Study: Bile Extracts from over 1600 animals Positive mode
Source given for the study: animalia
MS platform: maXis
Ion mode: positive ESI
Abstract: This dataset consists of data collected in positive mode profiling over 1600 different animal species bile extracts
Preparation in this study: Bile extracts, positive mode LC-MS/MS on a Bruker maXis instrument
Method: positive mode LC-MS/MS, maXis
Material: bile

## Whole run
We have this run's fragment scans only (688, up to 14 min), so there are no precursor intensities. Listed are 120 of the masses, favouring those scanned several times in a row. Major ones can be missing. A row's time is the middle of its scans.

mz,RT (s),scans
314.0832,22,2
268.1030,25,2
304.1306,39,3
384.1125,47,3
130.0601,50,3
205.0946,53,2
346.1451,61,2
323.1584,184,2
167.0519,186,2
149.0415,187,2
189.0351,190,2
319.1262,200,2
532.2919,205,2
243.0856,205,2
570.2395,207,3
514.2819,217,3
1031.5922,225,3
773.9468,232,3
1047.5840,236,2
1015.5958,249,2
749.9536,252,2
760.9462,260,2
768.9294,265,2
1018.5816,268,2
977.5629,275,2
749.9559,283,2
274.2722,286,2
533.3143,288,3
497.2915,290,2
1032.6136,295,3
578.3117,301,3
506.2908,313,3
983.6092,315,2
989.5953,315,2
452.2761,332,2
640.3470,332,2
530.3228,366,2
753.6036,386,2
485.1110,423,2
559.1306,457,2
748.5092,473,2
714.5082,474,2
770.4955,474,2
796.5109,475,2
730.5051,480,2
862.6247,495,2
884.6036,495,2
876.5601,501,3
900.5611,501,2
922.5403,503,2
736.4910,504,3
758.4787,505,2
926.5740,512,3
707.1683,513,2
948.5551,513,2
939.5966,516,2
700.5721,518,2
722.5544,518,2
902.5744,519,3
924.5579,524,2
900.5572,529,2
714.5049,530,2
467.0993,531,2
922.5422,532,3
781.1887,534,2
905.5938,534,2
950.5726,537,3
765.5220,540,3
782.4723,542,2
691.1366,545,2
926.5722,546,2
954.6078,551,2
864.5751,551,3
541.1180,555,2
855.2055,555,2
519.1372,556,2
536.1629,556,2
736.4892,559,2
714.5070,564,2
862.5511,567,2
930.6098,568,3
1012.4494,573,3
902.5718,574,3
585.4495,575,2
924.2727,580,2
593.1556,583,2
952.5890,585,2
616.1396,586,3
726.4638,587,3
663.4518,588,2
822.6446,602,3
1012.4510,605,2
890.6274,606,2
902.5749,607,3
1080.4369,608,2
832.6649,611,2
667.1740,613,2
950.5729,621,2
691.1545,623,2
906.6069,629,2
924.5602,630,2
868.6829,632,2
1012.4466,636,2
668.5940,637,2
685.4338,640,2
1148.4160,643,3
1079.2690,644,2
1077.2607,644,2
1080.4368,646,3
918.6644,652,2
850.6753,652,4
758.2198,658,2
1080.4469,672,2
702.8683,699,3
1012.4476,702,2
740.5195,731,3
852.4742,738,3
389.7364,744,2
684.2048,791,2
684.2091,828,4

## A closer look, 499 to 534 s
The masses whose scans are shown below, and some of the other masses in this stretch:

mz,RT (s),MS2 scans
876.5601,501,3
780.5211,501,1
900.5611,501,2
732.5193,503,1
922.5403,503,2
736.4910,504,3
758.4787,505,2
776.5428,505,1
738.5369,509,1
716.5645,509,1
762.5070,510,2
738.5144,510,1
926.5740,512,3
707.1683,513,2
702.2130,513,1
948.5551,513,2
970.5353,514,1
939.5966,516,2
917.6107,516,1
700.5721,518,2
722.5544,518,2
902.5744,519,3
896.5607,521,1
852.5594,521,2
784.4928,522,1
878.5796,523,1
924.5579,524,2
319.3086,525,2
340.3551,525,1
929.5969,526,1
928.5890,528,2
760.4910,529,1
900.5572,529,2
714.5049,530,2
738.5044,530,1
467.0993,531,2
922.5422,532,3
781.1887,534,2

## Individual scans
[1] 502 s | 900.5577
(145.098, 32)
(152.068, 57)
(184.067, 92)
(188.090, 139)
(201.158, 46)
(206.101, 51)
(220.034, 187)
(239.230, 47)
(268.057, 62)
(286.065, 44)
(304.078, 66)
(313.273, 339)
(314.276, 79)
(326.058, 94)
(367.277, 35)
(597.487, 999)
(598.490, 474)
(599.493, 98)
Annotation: Likely formula C47H82NO13P ([M+H]+, ion C47H83NO13P+). Class: Glycerophospholipids.
Peaks:
- 597.487: C39H65O4+
- 313.273: C19H37O3+
- 220.034: C7H11NO5P+
- 206.101: C8H16NO5+
- 188.090: C8H14NO4+
- 152.068: C8H10NO2+

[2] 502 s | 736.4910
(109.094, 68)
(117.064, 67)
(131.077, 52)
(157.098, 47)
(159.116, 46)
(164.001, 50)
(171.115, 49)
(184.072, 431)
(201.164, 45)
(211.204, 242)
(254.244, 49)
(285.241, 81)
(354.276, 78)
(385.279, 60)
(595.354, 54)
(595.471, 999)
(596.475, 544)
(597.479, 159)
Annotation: The ion is C41H71NO8P+. Class: Glycerophospholipids.
Peaks:
- 596.475: C35H67NO4P+
- 595.471: C39H63O4+
- 285.241: C17H33O3+
- 254.244: C16H32NO+
- 211.204: C14H27O+
- 201.164: C15H21+
- 184.072: C5H15NO4P+
- 171.115: C13H15+
- 159.116: C12H15+
- 157.098: C12H13+

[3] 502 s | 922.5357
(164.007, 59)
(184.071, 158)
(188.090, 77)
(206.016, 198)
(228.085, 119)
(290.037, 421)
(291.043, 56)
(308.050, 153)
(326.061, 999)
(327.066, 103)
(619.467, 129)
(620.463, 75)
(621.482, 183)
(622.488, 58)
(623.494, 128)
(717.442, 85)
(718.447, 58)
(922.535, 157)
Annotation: Appears at about the same time as scan 1, and the two masses fit one molecule, C47H82NO13P, as [M+H]+ there and [M+Na]+ here. So this ion is probably C47H82NNaO13P+.
Peaks:
- 922.535: C47H82NNaO13P+ precursor
- 228.085: C10H14NO5+
- 206.016: C4H10NNaO5P+
- 188.090: C8H14NO4+
- 164.007: C2H8NNaO4P+

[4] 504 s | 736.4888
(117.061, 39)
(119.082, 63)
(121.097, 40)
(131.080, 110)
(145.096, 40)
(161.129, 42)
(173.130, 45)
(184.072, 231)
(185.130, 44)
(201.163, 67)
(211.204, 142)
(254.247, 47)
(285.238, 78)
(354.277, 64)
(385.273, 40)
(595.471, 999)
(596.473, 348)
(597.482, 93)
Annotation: The ion is C41H71NO8P+. Class: Glycerophospholipids.
Peaks:
- 597.482: C39H65O4+
- 595.471: C39H63O4+
- 354.277: C24H36NO+
- 285.238: C17H33O3+
- 254.247: C16H32NO+
- 211.204: C14H27O+
- 201.163: C15H21+
- 185.130: C14H17+
- 184.072: C5H15NO4P+
- 173.130: C13H17+
- 161.129: C12H17+

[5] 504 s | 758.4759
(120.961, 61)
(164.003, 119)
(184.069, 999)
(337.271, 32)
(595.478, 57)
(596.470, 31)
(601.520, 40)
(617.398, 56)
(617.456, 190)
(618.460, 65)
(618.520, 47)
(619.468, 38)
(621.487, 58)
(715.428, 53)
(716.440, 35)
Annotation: Ion formula probably C41H70NNaO8P+. Class: Glycerophospholipids.
Peaks:
- 715.428: C39H65NaO8P+
- 618.520: C40H69NNaO2+

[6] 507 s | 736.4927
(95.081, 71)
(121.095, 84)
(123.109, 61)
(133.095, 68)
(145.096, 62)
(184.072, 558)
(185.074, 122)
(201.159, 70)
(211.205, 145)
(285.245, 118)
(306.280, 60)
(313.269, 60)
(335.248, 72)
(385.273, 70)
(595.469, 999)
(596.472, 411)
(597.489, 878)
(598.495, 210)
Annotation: The ion is C41H71NO8P+. Class: Glycerophospholipids.
Peaks:
- 595.469: C39H63O4+
- 313.269: C19H37O3+
- 211.205: C14H27O+

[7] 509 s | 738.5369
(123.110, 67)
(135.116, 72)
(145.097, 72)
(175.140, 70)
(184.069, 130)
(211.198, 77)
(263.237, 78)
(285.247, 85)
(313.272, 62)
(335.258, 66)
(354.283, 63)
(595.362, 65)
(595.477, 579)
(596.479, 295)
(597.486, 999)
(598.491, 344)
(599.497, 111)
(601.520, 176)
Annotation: Likely formula C42H76NO7P ([M+H]+, ion C42H77NO7P+). Class: Glycerophospholipids. A better scan would help confirm this.
Peaks:
- 595.477: C36H68O4P+
- 313.272: C19H37O3+
- 135.116: C10H15+

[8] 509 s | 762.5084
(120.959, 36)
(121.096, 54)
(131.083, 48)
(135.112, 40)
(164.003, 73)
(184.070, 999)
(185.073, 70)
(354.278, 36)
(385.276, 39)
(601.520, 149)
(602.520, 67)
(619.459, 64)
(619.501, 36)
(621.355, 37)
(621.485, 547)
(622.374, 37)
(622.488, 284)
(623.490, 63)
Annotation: The ion is C43H73NO8P+. Class: Glycerophospholipids.
Peaks:
- 622.488: C37H69NO4P+
- 621.485: C41H65O4+
- 184.070: C5H15NO4P+
- 131.083: C10H11+

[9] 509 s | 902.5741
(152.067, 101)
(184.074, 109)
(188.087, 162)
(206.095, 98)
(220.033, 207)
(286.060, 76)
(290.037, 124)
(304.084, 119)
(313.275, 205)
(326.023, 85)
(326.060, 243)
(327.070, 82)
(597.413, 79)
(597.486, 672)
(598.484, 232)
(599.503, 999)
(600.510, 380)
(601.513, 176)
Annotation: Likely formula C47H84NO13P ([M+H]+, ion C47H85NO13P+). Class: Glycerophospholipids. A better scan would help confirm this.
Chance of each structure for C47H84NO13P [M+H]+:
- 18% CCCCCC=CCC=CCCCCCCCC(=O)OCC(COP(=O)(O)OCCNCC1(O)OCC(O)C(O)C1O)OC(=O)CCCCCCCC=CCC=CCCCCC (in silico)
- 82% something else
Peaks:
- 599.503: C39H67O4+
- 598.484: C35H69NO4P+
- 327.070: C14H15O9+
- 220.033: C7H11NO5P+
- 206.095: C15H12N+

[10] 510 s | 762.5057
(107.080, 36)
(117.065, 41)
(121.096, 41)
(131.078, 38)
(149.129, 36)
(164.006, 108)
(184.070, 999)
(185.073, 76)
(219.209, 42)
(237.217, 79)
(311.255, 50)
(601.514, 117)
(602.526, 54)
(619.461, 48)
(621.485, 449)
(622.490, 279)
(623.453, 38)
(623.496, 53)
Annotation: The ion is C43H73NO8P+. Class: Glycerophospholipids.
Peaks:
- 622.490: C37H69NO4P+
- 621.485: C41H65O4+
- 602.526: C42H68NO+
- 601.514: C39H69O4+
- 311.255: C19H35O3+
- 237.217: C16H29O+
- 219.209: C16H27+
- 184.070: C5H15NO4P+

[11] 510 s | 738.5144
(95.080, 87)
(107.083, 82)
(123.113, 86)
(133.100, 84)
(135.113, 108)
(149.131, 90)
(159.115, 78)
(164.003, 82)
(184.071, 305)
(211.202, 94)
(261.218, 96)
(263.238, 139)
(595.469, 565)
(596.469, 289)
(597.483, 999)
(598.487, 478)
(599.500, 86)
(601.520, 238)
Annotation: Small ions: 149.131 C11H17+, 133.100 C10H13+.

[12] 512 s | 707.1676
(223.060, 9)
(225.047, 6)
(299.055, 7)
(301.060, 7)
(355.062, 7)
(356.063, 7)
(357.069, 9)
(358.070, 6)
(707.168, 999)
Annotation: Likely siloxane background ion. A better scan would help confirm this.

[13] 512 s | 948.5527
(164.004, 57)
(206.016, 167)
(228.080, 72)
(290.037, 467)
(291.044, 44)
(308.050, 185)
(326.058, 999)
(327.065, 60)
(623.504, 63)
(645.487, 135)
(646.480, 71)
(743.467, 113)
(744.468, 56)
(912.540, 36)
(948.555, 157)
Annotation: Likely formula C49H84NO13P ([M+Na]+, ion C49H84NNaO13P+). Class: Glycerophospholipids.
Chance of each structure for C49H84NO13P [M+Na]+:
- 46% CCC=CCC=CCC=CCC=CCC=CCC=CCCC(=O)OC(COC(=O)CCCCCCCCCCCCCCC)COP(=O)(O)OCCNCC1(O)OCC(O)C(O)C1O
- 7% CCCCCC=CCC=CCC=CCC=CCCCC(=O)OC(COC(=O)CCCCCCCC=CCC=CCCCCC)COP(=O)(O)OCCNCC1(O)OCC(O)C(O)C1O
- 47% something else
Peaks:
- 948.555: C49H84NNaO13P+ precursor
- 206.016: C4H10NNaO5P+

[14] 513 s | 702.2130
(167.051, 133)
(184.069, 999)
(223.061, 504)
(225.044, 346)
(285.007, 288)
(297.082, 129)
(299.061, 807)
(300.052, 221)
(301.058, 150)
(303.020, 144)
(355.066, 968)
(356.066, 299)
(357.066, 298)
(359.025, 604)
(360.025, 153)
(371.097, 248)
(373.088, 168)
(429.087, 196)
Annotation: Likely siloxane background ion.

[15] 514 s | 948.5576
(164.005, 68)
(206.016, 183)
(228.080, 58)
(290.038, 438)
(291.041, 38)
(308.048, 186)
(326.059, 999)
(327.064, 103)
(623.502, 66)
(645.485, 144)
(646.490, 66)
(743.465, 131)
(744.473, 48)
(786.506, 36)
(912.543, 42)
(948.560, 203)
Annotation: Likely formula C49H84NO13P ([M+Na]+, ion C49H84NNaO13P+). Class: Glycerophospholipids.
Chance of each structure for C49H84NO13P [M+Na]+:
- 46% CCC=CCC=CCC=CCC=CCC=CCC=CCCC(=O)OC(COC(=O)CCCCCCCCCCCCCCC)COP(=O)(O)OCCNCC1(O)OCC(O)C(O)C1O
- 7% CCCCCC=CCC=CCC=CCC=CCCCC(=O)OC(COC(=O)CCCCCCCC=CCC=CCCCCC)COP(=O)(O)OCCNCC1(O)OCC(O)C(O)C1O
- 47% something else
Peaks:
- 206.016: C4H10NNaO5P+
- 164.005: C2H8NNaO4P+

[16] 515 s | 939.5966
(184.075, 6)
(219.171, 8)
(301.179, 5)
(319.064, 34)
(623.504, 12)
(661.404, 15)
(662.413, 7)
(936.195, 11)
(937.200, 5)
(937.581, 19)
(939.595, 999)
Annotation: Ion formula probably C49H89NaO13P+. A better scan would help confirm this.

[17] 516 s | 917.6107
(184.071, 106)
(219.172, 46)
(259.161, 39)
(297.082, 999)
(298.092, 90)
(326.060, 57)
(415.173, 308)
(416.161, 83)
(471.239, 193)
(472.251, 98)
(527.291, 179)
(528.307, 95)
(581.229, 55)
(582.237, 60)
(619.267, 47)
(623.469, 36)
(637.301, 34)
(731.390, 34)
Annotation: Ion formula probably C56H85O10+. A better scan would help confirm this.

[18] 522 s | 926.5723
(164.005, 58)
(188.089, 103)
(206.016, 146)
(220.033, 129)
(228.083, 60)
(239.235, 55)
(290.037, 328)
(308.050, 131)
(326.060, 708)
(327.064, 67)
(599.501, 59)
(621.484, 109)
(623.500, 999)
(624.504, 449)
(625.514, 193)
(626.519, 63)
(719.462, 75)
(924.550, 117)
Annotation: Appears at about the same time as scan 13, and together they fit one molecule, C49H84NO13P, as [M+Na]+ there and [M+H]+ here. So this ion is probably C49H85NO13P+.
Peaks:
- 599.501: C39H67O4+
- 239.235: C16H31O+
- 228.083: C10H14NO5+
- 220.033: C7H11NO5P+
- 188.089: C8H14NO4+

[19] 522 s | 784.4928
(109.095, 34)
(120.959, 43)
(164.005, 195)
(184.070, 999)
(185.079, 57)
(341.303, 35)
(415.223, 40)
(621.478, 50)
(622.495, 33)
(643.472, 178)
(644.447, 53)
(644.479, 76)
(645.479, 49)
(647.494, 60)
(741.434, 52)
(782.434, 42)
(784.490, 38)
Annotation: Ion formula probably C43H72NNaO8P+. Class: Glycerophospholipids.
Peaks:
- 784.490: C43H72NNaO8P+ precursor
- 741.434: C41H67NaO8P+
- 647.494: C41H68NaO4+
- 185.079: C9H13O4+

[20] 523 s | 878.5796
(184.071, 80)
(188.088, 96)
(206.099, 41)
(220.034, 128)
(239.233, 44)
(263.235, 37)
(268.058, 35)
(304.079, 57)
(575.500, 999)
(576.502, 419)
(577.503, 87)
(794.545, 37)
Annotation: Tentatively CCCCCC=CCC=CCCCCCCCC(=O)OC(COC(=O)CCCCCCCCCCCCCCC)COP(=O)(O)OCCNCC1(O)OCC(O)C(O)C1O or a related isomer (C45H84NO13P, [M+H]+). Class: Glycerophospholipids.
Peaks:
- 575.500: C37H67O4+
- 239.233: C16H31O+
- 220.034: C7H11NO5P+
- 206.099: C8H16NO5+
- 188.088: C8H14NO4+
- 184.071: C5H15NO4P+

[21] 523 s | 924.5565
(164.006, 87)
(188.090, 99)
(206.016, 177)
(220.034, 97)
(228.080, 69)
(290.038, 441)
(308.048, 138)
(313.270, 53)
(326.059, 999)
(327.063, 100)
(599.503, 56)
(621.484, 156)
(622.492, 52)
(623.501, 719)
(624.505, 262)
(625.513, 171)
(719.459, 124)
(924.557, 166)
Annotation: Likely formula C47H84NO13P ([M+Na]+, ion C47H84NNaO13P+). Class: Glycerophospholipids. This ion alone may not settle the call.
Peaks:
- 924.557: C47H84NNaO13P+ precursor
- 313.270: C19H37O3+
- 206.016: C4H10NNaO5P+
- 188.090: C8H14NO4+
- 164.006: C2H8NNaO4P+

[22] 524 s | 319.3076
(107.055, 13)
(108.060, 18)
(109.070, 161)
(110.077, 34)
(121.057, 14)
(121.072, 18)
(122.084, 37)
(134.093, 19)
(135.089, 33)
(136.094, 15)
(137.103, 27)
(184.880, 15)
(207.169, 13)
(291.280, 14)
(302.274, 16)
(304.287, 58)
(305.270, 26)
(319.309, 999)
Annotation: Ion formula probably C21H39N2+. A better scan would help confirm this.

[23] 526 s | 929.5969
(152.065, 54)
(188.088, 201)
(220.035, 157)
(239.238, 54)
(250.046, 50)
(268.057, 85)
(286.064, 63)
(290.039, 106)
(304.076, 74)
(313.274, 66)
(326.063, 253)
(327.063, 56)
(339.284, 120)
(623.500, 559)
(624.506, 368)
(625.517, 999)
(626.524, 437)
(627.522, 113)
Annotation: Ion formula probably C49H87NO13P+. What was isolated is the M+1 isotope of that ion.

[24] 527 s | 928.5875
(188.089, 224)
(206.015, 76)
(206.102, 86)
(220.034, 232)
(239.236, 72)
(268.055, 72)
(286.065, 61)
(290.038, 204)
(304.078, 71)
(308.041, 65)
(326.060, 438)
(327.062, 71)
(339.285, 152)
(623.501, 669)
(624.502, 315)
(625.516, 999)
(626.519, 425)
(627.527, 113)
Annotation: Likely formula C49H86NO13P ([M+H]+, ion C49H87NO13P+). Class: Glycerophospholipids.
Peaks:
- 339.285: C21H39O3+
- 290.038: C10H13NO7P+
- 239.236: C16H31O+
- 220.034: C7H11NO5P+
- 206.102: C8H16NO5+
- 188.089: C8H14NO4+

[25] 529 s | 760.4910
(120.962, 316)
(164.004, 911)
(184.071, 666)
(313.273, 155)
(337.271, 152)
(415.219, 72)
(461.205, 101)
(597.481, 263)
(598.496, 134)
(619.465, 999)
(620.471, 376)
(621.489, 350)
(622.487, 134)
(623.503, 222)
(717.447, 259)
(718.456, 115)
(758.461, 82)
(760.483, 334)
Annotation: The ion is C41H72NNaO8P+. Class: Glycerophospholipids.
Peaks:
- 760.483: C41H72NNaO8P+ precursor
- 717.447: C39H67NaO8P+

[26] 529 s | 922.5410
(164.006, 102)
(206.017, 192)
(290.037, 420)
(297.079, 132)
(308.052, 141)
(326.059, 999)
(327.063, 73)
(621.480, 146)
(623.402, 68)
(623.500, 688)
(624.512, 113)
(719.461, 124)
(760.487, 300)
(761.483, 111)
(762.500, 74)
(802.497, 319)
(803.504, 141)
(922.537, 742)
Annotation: Mass differences fit C6H10O5 to 760.487, C8H13NO5 to 719.461.

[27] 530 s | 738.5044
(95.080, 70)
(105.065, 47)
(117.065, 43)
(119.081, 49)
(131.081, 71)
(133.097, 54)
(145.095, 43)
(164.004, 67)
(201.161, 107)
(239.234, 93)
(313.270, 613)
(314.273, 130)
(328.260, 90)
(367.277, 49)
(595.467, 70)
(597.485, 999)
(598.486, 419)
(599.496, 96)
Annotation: Lipid: PE 36:5 (C41H72NO8P, [M+H]+).
Peaks:
- 597.485: C39H65O4+
- 367.277: C22H39O4+
- 328.260: C22H34NO+
- 313.270: C19H37O3+
- 239.234: C16H31O+
- 201.161: C15H21+

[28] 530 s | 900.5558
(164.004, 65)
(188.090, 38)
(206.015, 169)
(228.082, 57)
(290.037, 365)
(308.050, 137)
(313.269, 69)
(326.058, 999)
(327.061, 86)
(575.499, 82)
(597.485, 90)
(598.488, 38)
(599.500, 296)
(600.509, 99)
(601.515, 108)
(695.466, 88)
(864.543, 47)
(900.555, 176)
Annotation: Tentatively CCCCCC=CCC=CCCCCCCCC(=O)OC(COC(=O)CCCCCCCCCCCCCCC)COP(=O)(O)OCCNCC1(O)OCC(O)C(O)C1O or a related isomer (C45H84NO13P, [M+Na]+). Class: Glycerophospholipids.
Peaks:
- 900.555: C45H84NNaO13P+ precursor
- 313.269: C19H37O3+

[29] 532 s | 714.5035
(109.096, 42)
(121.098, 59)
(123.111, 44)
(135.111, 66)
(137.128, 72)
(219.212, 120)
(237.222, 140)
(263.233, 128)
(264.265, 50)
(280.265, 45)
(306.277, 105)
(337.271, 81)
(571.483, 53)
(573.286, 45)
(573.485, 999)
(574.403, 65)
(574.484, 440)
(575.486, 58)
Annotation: Level 3: PE 34:3 | C39H72NO8P | [M+H]+.
Peaks:
- 574.484: C33H69NO4P+
- 573.485: C37H65O4+
- 337.271: C21H37O3+
- 306.277: C20H36NO+
- 264.265: C18H34N+
- 263.233: C18H31O+
- 237.222: C16H29O+
- 121.098: C9H13+

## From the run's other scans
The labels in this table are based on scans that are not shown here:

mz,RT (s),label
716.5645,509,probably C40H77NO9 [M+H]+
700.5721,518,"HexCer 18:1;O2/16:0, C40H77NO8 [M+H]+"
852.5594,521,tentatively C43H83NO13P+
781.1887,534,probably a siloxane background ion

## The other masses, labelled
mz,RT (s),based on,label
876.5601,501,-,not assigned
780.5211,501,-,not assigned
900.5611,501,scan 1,probably C47H82NO13P [M+H]+
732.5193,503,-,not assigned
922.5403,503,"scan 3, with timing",probably [M+Na]+ of the molecule that gives 900.5611 (C47H82NO13P)
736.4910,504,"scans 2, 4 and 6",C41H71NO8P+
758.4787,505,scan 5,tentatively C41H70NNaO8P+
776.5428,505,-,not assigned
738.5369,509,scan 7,probably C42H76NO7P [M+H]+
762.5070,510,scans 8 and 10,C43H73NO8P+
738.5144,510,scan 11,not assigned
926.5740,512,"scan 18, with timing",probably [M+H]+ of the molecule that gives 948.5551 (C49H84NO13P)
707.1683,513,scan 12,probably a siloxane background ion
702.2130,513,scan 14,probably a siloxane background ion
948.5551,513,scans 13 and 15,probably C49H84NO13P [M+Na]+
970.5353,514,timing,probably [M+2Na-H]+ of the molecule that gives 948.5551 (C49H84NO13P)
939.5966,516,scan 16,tentatively C49H89NaO13P+
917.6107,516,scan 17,tentatively C56H85O10+
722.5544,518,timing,probably [M+Na]+ of the molecule that gives 700.5721 (HexCer 18:1;O2/16:0)
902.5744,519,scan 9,probably C47H84NO13P [M+H]+
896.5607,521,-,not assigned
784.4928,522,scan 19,tentatively C43H72NNaO8P+
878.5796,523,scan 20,"tentatively CCCCCC=CCC=CCCCCCCCC(=O)OC(COC(=O)CCCCCCCCCCCCCCC)COP(=O)(O)OCCNCC1(O)OCC(O)C(O)C1O or an isomer, C45H84NO13P [M+H]+"
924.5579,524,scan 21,probably C47H84NO13P [M+Na]+
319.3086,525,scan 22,tentatively C21H39N2+
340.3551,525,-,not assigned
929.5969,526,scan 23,perhaps an isotope peak of C49H87NO13P+
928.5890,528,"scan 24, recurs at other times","probably C49H86NO13P [M+H]+ (perhaps background, or a peak's tail)"
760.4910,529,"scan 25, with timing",probably [M+Na]+ of the molecule that gives 738.5044 (PE 36:5)
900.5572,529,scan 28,"tentatively CCCCCC=CCC=CCCCCCCCC(=O)OC(COC(=O)CCCCCCCCCCCCCCC)COP(=O)(O)OCCNCC1(O)OCC(O)C(O)C1O or an isomer, C45H84NO13P [M+Na]+"
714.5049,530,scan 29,"PE 34:3, C39H72NO8P [M+H]+"
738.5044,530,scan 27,"PE 36:5, C41H72NO8P [M+H]+"
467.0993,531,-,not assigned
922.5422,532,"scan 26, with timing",probably [M+2Na-H]+ of the molecule that gives 900.5572 (C45H84NO13P)

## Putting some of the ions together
- At 501 s, 2 masses probably come from one molecule, C47H82NO13P: 900.5611 [M+H]+ and 922.5403 [M+Na]+.
- At 513 s, 3 masses probably come from one molecule, C49H84NO13P: 948.5551 [M+Na]+, 926.5740 [M+H]+ and 970.5353 [M+2Na-H]+.
- At 518 s, 2 masses probably come from one molecule, HexCer 18:1;O2/16:0 (C40H77NO8): 700.5721 [M+H]+ and 722.5544 [M+Na]+.
- At 529 s, 2 masses probably come from one molecule, tentatively CCCCCC=CCC=CCCCCCCCC(=O)OC(COC(=O)CCCCCCCCCCCCCCC)COP(=O)(O)OCCNCC1(O)OCC(O)C(O)C1O or an isomer (C45H84NO13P): 900.5572 [M+Na]+ and 922.5422 [M+2Na-H]+.
- At 530 s, 2 masses probably come from one molecule, PE 36:5 (C41H72NO8P): 738.5044 [M+H]+ and 760.4910 [M+Na]+.